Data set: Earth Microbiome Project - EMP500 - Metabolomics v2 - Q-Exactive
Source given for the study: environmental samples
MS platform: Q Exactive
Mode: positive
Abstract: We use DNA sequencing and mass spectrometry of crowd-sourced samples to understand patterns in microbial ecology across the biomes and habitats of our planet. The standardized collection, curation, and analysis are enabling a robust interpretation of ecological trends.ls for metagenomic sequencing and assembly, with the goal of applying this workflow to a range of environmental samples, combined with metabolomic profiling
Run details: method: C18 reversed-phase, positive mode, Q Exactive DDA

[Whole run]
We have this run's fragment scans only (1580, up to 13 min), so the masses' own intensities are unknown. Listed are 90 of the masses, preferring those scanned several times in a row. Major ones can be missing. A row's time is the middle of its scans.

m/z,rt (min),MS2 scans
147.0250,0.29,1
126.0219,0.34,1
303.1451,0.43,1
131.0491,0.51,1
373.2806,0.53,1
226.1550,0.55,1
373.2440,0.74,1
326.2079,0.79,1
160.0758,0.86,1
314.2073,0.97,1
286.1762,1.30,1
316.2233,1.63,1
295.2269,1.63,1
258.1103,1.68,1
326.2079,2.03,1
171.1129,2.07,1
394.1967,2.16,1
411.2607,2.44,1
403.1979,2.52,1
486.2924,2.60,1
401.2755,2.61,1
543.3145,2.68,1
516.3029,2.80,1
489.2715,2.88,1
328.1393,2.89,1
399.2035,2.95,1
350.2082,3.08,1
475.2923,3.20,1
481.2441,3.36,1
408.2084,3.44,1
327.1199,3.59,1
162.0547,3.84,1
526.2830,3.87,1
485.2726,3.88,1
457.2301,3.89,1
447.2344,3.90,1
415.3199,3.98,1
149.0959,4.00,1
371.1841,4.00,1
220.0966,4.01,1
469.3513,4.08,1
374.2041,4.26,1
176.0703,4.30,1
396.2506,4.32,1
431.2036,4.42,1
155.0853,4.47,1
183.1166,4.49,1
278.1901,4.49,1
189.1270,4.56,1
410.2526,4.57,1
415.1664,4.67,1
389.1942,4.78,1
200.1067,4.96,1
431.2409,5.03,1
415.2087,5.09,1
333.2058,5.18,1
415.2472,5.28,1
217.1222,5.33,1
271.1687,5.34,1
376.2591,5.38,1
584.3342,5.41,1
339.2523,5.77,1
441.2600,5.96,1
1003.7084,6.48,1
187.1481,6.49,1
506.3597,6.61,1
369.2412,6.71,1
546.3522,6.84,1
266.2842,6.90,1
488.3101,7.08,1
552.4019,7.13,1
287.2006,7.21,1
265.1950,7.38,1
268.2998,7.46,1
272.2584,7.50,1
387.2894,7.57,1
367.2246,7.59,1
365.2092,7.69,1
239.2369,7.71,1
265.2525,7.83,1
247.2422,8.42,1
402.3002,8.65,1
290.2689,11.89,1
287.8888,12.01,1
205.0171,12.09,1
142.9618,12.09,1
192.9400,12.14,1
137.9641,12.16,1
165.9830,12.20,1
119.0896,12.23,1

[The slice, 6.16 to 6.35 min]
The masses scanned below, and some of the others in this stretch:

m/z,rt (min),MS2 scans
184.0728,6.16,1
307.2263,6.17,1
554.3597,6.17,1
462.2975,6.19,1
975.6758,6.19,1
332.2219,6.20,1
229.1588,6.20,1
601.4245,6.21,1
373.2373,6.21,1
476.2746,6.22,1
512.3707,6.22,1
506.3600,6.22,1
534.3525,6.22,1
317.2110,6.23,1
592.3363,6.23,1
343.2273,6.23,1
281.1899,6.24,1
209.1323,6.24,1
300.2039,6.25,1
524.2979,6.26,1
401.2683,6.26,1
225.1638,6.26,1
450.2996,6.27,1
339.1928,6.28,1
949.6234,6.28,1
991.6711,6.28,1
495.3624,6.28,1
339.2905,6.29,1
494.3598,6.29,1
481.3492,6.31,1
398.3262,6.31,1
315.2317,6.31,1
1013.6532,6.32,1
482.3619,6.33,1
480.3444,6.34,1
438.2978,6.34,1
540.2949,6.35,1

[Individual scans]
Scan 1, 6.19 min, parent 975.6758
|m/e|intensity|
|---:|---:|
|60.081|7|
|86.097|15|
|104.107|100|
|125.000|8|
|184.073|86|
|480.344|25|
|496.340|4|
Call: Low-mass fragments fit 104.107 C5H14NO+, 86.097 C5H12N+, 60.081 C3H10N+. Possible markers: 104.107 (choline).

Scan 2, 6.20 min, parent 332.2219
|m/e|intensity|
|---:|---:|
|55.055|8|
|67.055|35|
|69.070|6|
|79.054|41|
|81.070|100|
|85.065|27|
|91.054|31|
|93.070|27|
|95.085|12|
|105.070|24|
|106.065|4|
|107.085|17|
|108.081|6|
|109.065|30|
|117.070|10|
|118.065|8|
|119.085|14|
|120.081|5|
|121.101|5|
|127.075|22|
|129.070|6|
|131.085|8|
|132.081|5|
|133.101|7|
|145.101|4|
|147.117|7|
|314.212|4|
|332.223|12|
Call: Composition C20H30NO3+; not identified further. Estimated probability 1.00.
Annotated peaks:
- 332.223 C20H30NO3+ (precursor)
- 147.117 C11H15+
- 145.101 C11H13+
- 133.101 C10H13+
- 132.081 C9H10N+
- 131.085 C10H11+
- 129.070 C10H9+
- 127.075 C7H11O2+
- 121.101 C9H13+
- 120.081 C8H10N+
- 119.085 C9H11+
- 118.065 C8H8N+
- 117.070 C9H9+
- 109.065 C7H9O+
- 108.081 C7H10N+
- 107.085 C8H11+
- 105.070 C8H9+
- 95.085 C7H11+
- 93.070 C7H9+
- 91.054 C7H7+
- 85.065 C5H9O+
- 81.070 C6H9+
- 79.054 C6H7+
- 69.070 C5H9+
- 67.055 C5H7+
- 55.055 C4H7+

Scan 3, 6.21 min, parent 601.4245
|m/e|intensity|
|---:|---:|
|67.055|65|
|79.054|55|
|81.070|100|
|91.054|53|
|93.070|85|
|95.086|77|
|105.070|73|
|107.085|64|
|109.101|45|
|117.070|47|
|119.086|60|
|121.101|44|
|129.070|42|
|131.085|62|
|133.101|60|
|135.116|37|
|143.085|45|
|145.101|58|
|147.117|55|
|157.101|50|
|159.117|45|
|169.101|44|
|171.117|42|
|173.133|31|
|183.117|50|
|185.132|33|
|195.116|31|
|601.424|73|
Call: Composition C40H57O4+; not identified further. Estimated probability 1.00. Class: Prenol lipids.
Annotated peaks:
- 601.424 C40H57O4+ (precursor)
- 195.116 C15H15+
- 185.132 C14H17+
- 183.117 C14H15+
- 171.117 C13H15+
- 169.101 C13H13+
- 159.117 C12H15+
- 157.101 C12H13+
- 147.117 C11H15+
- 145.101 C11H13+
- 143.085 C11H11+
- 135.116 C10H15+
- 133.101 C10H13+
- 131.085 C10H11+
- 129.070 C10H9+
- 121.101 C9H13+
- 119.086 C9H11+
- 117.070 C9H9+
- 109.101 C8H13+
- 107.085 C8H11+
- 105.070 C8H9+
- 95.086 C7H11+
- 93.070 C7H9+
- 91.054 C7H7+
- 81.070 C6H9+
- 79.054 C6H7+
- 67.055 C5H7+

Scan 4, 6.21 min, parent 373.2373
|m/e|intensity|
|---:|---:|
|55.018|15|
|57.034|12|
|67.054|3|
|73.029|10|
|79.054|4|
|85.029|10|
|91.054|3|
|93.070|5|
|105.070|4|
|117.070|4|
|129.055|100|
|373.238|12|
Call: Best ion formula, uncertain: C23H33O4+. Estimated probability 0.61.
Annotated peaks:
- 373.238 C23H33O4+ (precursor)
- 129.055 C6H9O3+
- 117.070 C9H9+
- 93.070 C7H9+
- 85.029 C4H5O2+
- 73.029 C3H5O2+
- 57.034 C3H5O+
- 55.018 C3H3O+

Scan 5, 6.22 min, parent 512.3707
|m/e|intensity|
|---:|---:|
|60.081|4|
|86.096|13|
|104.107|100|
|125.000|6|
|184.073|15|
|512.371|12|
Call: Composition C25H55NO7P+; not identified further. Estimated probability 0.99. Class: Glycerophospholipids.
Annotated peaks:
- 512.371 C25H55NO7P+ (precursor)
- 184.073 C5H15NO4P+
- 125.000 C2H6O4P+
- 104.107 C5H14NO+
- 86.096 C5H12N+
- 60.081 C3H10N+

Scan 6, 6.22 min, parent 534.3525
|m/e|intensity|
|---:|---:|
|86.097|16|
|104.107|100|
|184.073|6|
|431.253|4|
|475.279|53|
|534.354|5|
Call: Ion C25H54NNaO7P+, likely [M+Na]+ of C25H54NO7P; structure open. Estimated probability 0.99. Class: Glycerophospholipids.
Annotated peaks:
- 534.354 C25H54NNaO7P+ (precursor)
- 475.279 C22H45NaO7P+ loss of C3H9N
- 431.253 C20H41NaO6P+
- 104.107 C5H14NO+
- 86.097 C5H12N+

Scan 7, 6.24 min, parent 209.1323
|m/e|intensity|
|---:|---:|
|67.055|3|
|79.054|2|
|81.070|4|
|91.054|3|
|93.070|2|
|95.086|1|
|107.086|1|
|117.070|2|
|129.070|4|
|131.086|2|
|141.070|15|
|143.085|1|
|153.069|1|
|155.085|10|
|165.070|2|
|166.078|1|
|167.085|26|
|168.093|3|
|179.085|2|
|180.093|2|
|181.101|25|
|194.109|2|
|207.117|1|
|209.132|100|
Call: Composition C16H17+; not identified further. Estimated probability 0.99.
Annotated peaks:
- 209.132 C16H17+ (precursor)
- 181.101 C14H13+ loss of C2H4
- 179.085 C14H11+ loss of C2H6
- 167.085 C13H11+ loss of C3H6
- 165.070 C13H9+ loss of C3H8
- 155.085 C12H11+ loss of C4H6
- 143.085 C11H11+ loss of C5H6
- 141.070 C11H9+ loss of C5H8
- 131.086 C10H11+ loss of C6H6
- 129.070 C10H9+ loss of C6H8
- 117.070 C9H9+ loss of C7H8
- 95.086 C7H11+
- 93.070 C7H9+
- 91.054 C7H7+
- 81.070 C6H9+
- 79.054 C6H7+
- 67.055 C5H7+

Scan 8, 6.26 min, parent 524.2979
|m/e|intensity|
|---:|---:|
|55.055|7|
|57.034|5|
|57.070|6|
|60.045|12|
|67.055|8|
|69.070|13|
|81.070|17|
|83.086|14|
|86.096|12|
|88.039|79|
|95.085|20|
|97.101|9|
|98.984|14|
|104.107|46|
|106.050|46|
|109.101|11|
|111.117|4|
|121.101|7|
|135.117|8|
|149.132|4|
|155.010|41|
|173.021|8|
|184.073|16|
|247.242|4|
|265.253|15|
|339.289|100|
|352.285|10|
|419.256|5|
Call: [M+H]+ of LPS 18:1, C24H46NO9P. Estimated probability 0.93.
Annotated peaks:
- 419.256 C21H40O6P+
- 352.285 C21H38NO3+
- 339.289 C21H39O3+
- 265.253 C18H33O+
- 247.242 C18H31+
- 184.073 C5H15NO4P+
- 173.021 C3H10O6P+
- 155.010 C3H8O5P+
- 149.132 C11H17+
- 135.117 C10H15+
- 121.101 C9H13+
- 109.101 C8H13+
- 106.050 C3H8NO3+
- 104.107 C5H14NO+
- 98.984 H4O4P+
- 97.101 C7H13+
- 95.085 C7H11+
- 88.039 C3H6NO2+
- 86.096 C5H12N+
- 83.086 C6H11+
- 81.070 C6H9+
- 69.070 C5H9+
- 67.055 C5H7+
- 60.045 C2H6NO+
- 57.070 C4H9+
- 57.034 C3H5O+
- 55.055 C4H7+

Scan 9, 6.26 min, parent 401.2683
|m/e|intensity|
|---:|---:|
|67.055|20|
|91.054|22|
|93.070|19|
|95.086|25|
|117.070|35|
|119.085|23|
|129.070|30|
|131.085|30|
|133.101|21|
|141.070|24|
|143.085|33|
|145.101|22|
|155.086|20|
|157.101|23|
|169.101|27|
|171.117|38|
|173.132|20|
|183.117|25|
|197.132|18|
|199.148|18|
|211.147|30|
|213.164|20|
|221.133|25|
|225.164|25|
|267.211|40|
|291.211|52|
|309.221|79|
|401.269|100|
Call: Composition C25H37O4+; not identified further. Estimated probability 1.00.
Annotated peaks:
- 401.269 C25H37O4+ (precursor)
- 309.221 C22H29O+ loss of C3H8O3
- 291.211 C22H27+
- 267.211 C20H27+
- 225.164 C17H21+
- 213.164 C16H21+
- 211.147 C16H19+
- 199.148 C15H19+
- 197.132 C15H17+
- 183.117 C14H15+
- 173.132 C13H17+
- 171.117 C13H15+
- 169.101 C13H13+
- 157.101 C12H13+
- 155.086 C12H11+
- 145.101 C11H13+
- 143.085 C11H11+
- 141.070 C11H9+
- 133.101 C10H13+
- 131.085 C10H11+
- 129.070 C10H9+
- 119.085 C9H11+
- 117.070 C9H9+
- 95.086 C7H11+
- 93.070 C7H9+
- 91.054 C7H7+
- 67.055 C5H7+

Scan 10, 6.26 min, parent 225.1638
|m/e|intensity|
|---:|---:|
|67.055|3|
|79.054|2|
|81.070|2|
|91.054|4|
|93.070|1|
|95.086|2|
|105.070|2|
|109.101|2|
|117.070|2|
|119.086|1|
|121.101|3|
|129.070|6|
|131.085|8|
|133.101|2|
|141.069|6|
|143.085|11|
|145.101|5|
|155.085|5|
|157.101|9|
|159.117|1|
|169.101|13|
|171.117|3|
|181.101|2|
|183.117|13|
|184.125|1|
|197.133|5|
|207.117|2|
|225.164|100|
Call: Composition C17H21+; not identified further. Estimated probability 1.00.
Annotated peaks:
- 225.164 C17H21+ (precursor)
- 197.133 C15H17+ loss of C2H4
- 183.117 C14H15+ loss of C3H6
- 181.101 C14H13+ loss of C3H8
- 171.117 C13H15+ loss of C4H6
- 169.101 C13H13+ loss of C4H8
- 159.117 C12H15+ loss of C5H6
- 157.101 C12H13+ loss of C5H8
- 155.085 C12H11+ loss of C5H10
- 145.101 C11H13+ loss of C6H8
- 143.085 C11H11+ loss of C6H10
- 141.069 C11H9+ loss of C6H12
- 133.101 C10H13+ loss of C7H8
- 131.085 C10H11+ loss of C7H10
- 129.070 C10H9+ loss of C7H12
- 121.101 C9H13+
- 119.086 C9H11+
- 117.070 C9H9+
- 109.101 C8H13+
- 105.070 C8H9+
- 95.086 C7H11+
- 93.070 C7H9+
- 91.054 C7H7+
- 81.070 C6H9+
- 79.054 C6H7+
- 67.055 C5H7+

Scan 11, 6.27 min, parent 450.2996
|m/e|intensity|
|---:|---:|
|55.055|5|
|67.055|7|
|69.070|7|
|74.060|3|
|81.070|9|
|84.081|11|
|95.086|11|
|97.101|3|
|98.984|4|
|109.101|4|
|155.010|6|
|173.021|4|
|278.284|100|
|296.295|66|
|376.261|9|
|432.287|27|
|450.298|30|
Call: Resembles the [M+H]+ spectrum of LPE O-16:1 (m/z 438.2979); the precursor differs by +C. 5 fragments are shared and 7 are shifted. So [M+H]+ of C22H44NO6P. The formula is firmer than the structure.
Annotated peaks:
- 450.298 C22H45NO6P+ (precursor)
- 432.287 C22H43NO5P+ loss of H2O
- 376.261 C19H39NO4P+ loss of C3H6O2
- 296.295 C19H38NO+
- 278.284 C19H36N+
- 155.010 C3H8O5P+
- 109.101 C8H13+
- 98.984 H4O4P+
- 97.101 C7H13+
- 95.086 C7H11+
- 84.081 C5H10N+
- 81.070 C6H9+

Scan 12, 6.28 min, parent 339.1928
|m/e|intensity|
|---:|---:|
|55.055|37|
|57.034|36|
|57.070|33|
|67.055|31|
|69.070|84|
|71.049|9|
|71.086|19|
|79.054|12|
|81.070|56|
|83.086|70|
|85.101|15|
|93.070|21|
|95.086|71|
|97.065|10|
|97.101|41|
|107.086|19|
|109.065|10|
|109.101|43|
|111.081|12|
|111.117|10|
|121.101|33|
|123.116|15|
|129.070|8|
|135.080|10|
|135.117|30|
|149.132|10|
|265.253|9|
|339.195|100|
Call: Ion C20H28NaO3+, likely [M+Na]+ of C20H28O3; structure open. Estimated probability 0.72.
Annotated peaks:
- 339.195 C20H28NaO3+ (precursor)
- 149.132 C11H17+
- 135.117 C10H15+
- 135.080 C9H11O+
- 129.070 C10H9+
- 123.116 C9H15+
- 121.101 C9H13+
- 111.117 C8H15+
- 111.081 C7H11O+
- 109.101 C8H13+
- 109.065 C7H9O+
- 107.086 C8H11+
- 97.101 C7H13+
- 97.065 C6H9O+
- 95.086 C7H11+
- 93.070 C7H9+
- 85.101 C6H13+
- 83.086 C6H11+
- 81.070 C6H9+
- 79.054 C6H7+
- 71.086 C5H11+
- 71.049 C4H7O+
- 69.070 C5H9+
- 67.055 C5H7+
- 57.070 C4H9+
- 57.034 C3H5O+
- 55.055 C4H7+

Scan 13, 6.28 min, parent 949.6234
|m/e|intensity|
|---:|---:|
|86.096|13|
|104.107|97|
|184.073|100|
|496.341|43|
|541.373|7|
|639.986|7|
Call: Low-mass fragments fit 104.107 C5H14NO+, 86.096 C5H12N+. Possible markers: 104.107 (choline).

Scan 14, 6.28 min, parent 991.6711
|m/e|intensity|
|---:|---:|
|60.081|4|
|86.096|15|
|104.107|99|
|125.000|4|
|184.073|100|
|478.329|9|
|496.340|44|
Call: Composition C48H101N2O14P2+; not identified further. Estimated probability 0.98. Class: Glycerophospholipids.
Annotated peaks:
- 496.340 C24H51NO7P+
- 478.329 C24H49NO6P+
- 184.073 C5H15NO4P+
- 125.000 C2H6O4P+
- 104.107 C5H14NO+
- 86.096 C5H12N+

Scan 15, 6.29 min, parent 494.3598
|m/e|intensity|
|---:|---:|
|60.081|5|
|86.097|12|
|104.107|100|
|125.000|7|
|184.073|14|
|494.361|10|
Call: [M+H]+ of LPC O-17:1, C25H52NO6P. Estimated probability 0.92.
Annotated peaks:
- 494.361 C25H53NO6P+ (precursor)
- 184.073 C5H15NO4P+
- 125.000 C2H6O4P+
- 104.107 C5H14NO+
- 86.097 C5H12N+
- 60.081 C3H10N+

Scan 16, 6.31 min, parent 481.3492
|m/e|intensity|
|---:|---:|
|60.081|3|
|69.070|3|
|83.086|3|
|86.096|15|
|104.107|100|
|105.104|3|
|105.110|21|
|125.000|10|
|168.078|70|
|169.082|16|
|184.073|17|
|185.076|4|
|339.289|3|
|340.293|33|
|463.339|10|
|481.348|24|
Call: Likely the lipid LPC O-16:1 (C24H50NO6P, [M+H]+). What was isolated is the M+1 isotope of that ion. Estimated probability 0.81.

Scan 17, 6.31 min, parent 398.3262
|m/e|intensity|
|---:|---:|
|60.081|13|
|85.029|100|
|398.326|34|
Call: Composition C23H44NO4+; not identified further. Estimated probability 1.00. Class: Fatty Acyls.
Annotated peaks:
- 398.326 C23H44NO4+ (precursor)
- 85.029 C4H5O2+
- 60.081 C3H10N+

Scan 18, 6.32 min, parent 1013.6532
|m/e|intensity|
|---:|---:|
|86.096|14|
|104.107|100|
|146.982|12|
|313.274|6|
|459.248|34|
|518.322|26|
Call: Composition C48H100N2NaO14P2+; not identified further. Estimated probability 0.99. Class: Glycerophospholipids.
Annotated peaks:
- 518.322 C24H50NNaO7P+
- 146.982 C2H5NaO4P+
- 104.107 C5H14NO+
- 86.096 C5H12N+

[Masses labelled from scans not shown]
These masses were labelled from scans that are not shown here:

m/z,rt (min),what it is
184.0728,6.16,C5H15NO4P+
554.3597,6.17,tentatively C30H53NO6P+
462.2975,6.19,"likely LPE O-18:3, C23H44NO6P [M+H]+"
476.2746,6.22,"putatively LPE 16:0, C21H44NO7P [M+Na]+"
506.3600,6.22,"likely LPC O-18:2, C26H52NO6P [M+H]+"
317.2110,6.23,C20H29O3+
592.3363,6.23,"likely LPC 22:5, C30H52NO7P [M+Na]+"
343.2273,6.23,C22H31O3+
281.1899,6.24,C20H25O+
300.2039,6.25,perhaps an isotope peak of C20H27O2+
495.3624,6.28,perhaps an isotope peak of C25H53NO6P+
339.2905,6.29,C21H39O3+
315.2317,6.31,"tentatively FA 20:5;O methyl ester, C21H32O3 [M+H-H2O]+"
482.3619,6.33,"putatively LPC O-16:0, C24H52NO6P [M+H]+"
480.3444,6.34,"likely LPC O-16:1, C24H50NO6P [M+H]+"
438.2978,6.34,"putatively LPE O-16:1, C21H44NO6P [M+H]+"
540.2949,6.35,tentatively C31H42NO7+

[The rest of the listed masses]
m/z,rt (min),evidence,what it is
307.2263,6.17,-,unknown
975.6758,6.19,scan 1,unknown
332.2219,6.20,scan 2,C20H30NO3+
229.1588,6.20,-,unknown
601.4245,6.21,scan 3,C40H57O4+
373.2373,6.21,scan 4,tentatively C23H33O4+
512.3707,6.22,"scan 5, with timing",probably [M+H]+ of the molecule that gives 534.3525 (C25H54NO7P)
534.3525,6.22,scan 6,probably C25H54NO7P [M+Na]+
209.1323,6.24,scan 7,C16H17+
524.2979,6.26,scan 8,"LPS 18:1, C24H46NO9P [M+H]+"
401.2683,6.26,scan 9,"C25H37O4+, in a PEG-type series, so probably a contaminant"
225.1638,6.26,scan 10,"C17H21+, in a PEG-type series, so probably a contaminant"
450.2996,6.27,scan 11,probably C22H44NO6P [M+H]+
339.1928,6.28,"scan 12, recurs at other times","probably C20H28O3 [M+Na]+ (perhaps background, or a peak's tail)"
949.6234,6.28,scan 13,unknown
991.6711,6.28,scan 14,C48H101N2O14P2+
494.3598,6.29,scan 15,"LPC O-17:1, C25H52NO6P [M+H]+"
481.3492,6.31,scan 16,perhaps an isotope peak of C24H51NO6P+
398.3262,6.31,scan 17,C23H44NO4+
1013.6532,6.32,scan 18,C48H100N2NaO14P2+

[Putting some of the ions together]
- At 6.22 min, 2 masses probably come from one molecule, C25H54NO7P: 534.3525 [M+Na]+ and 512.3707 [M+H]+.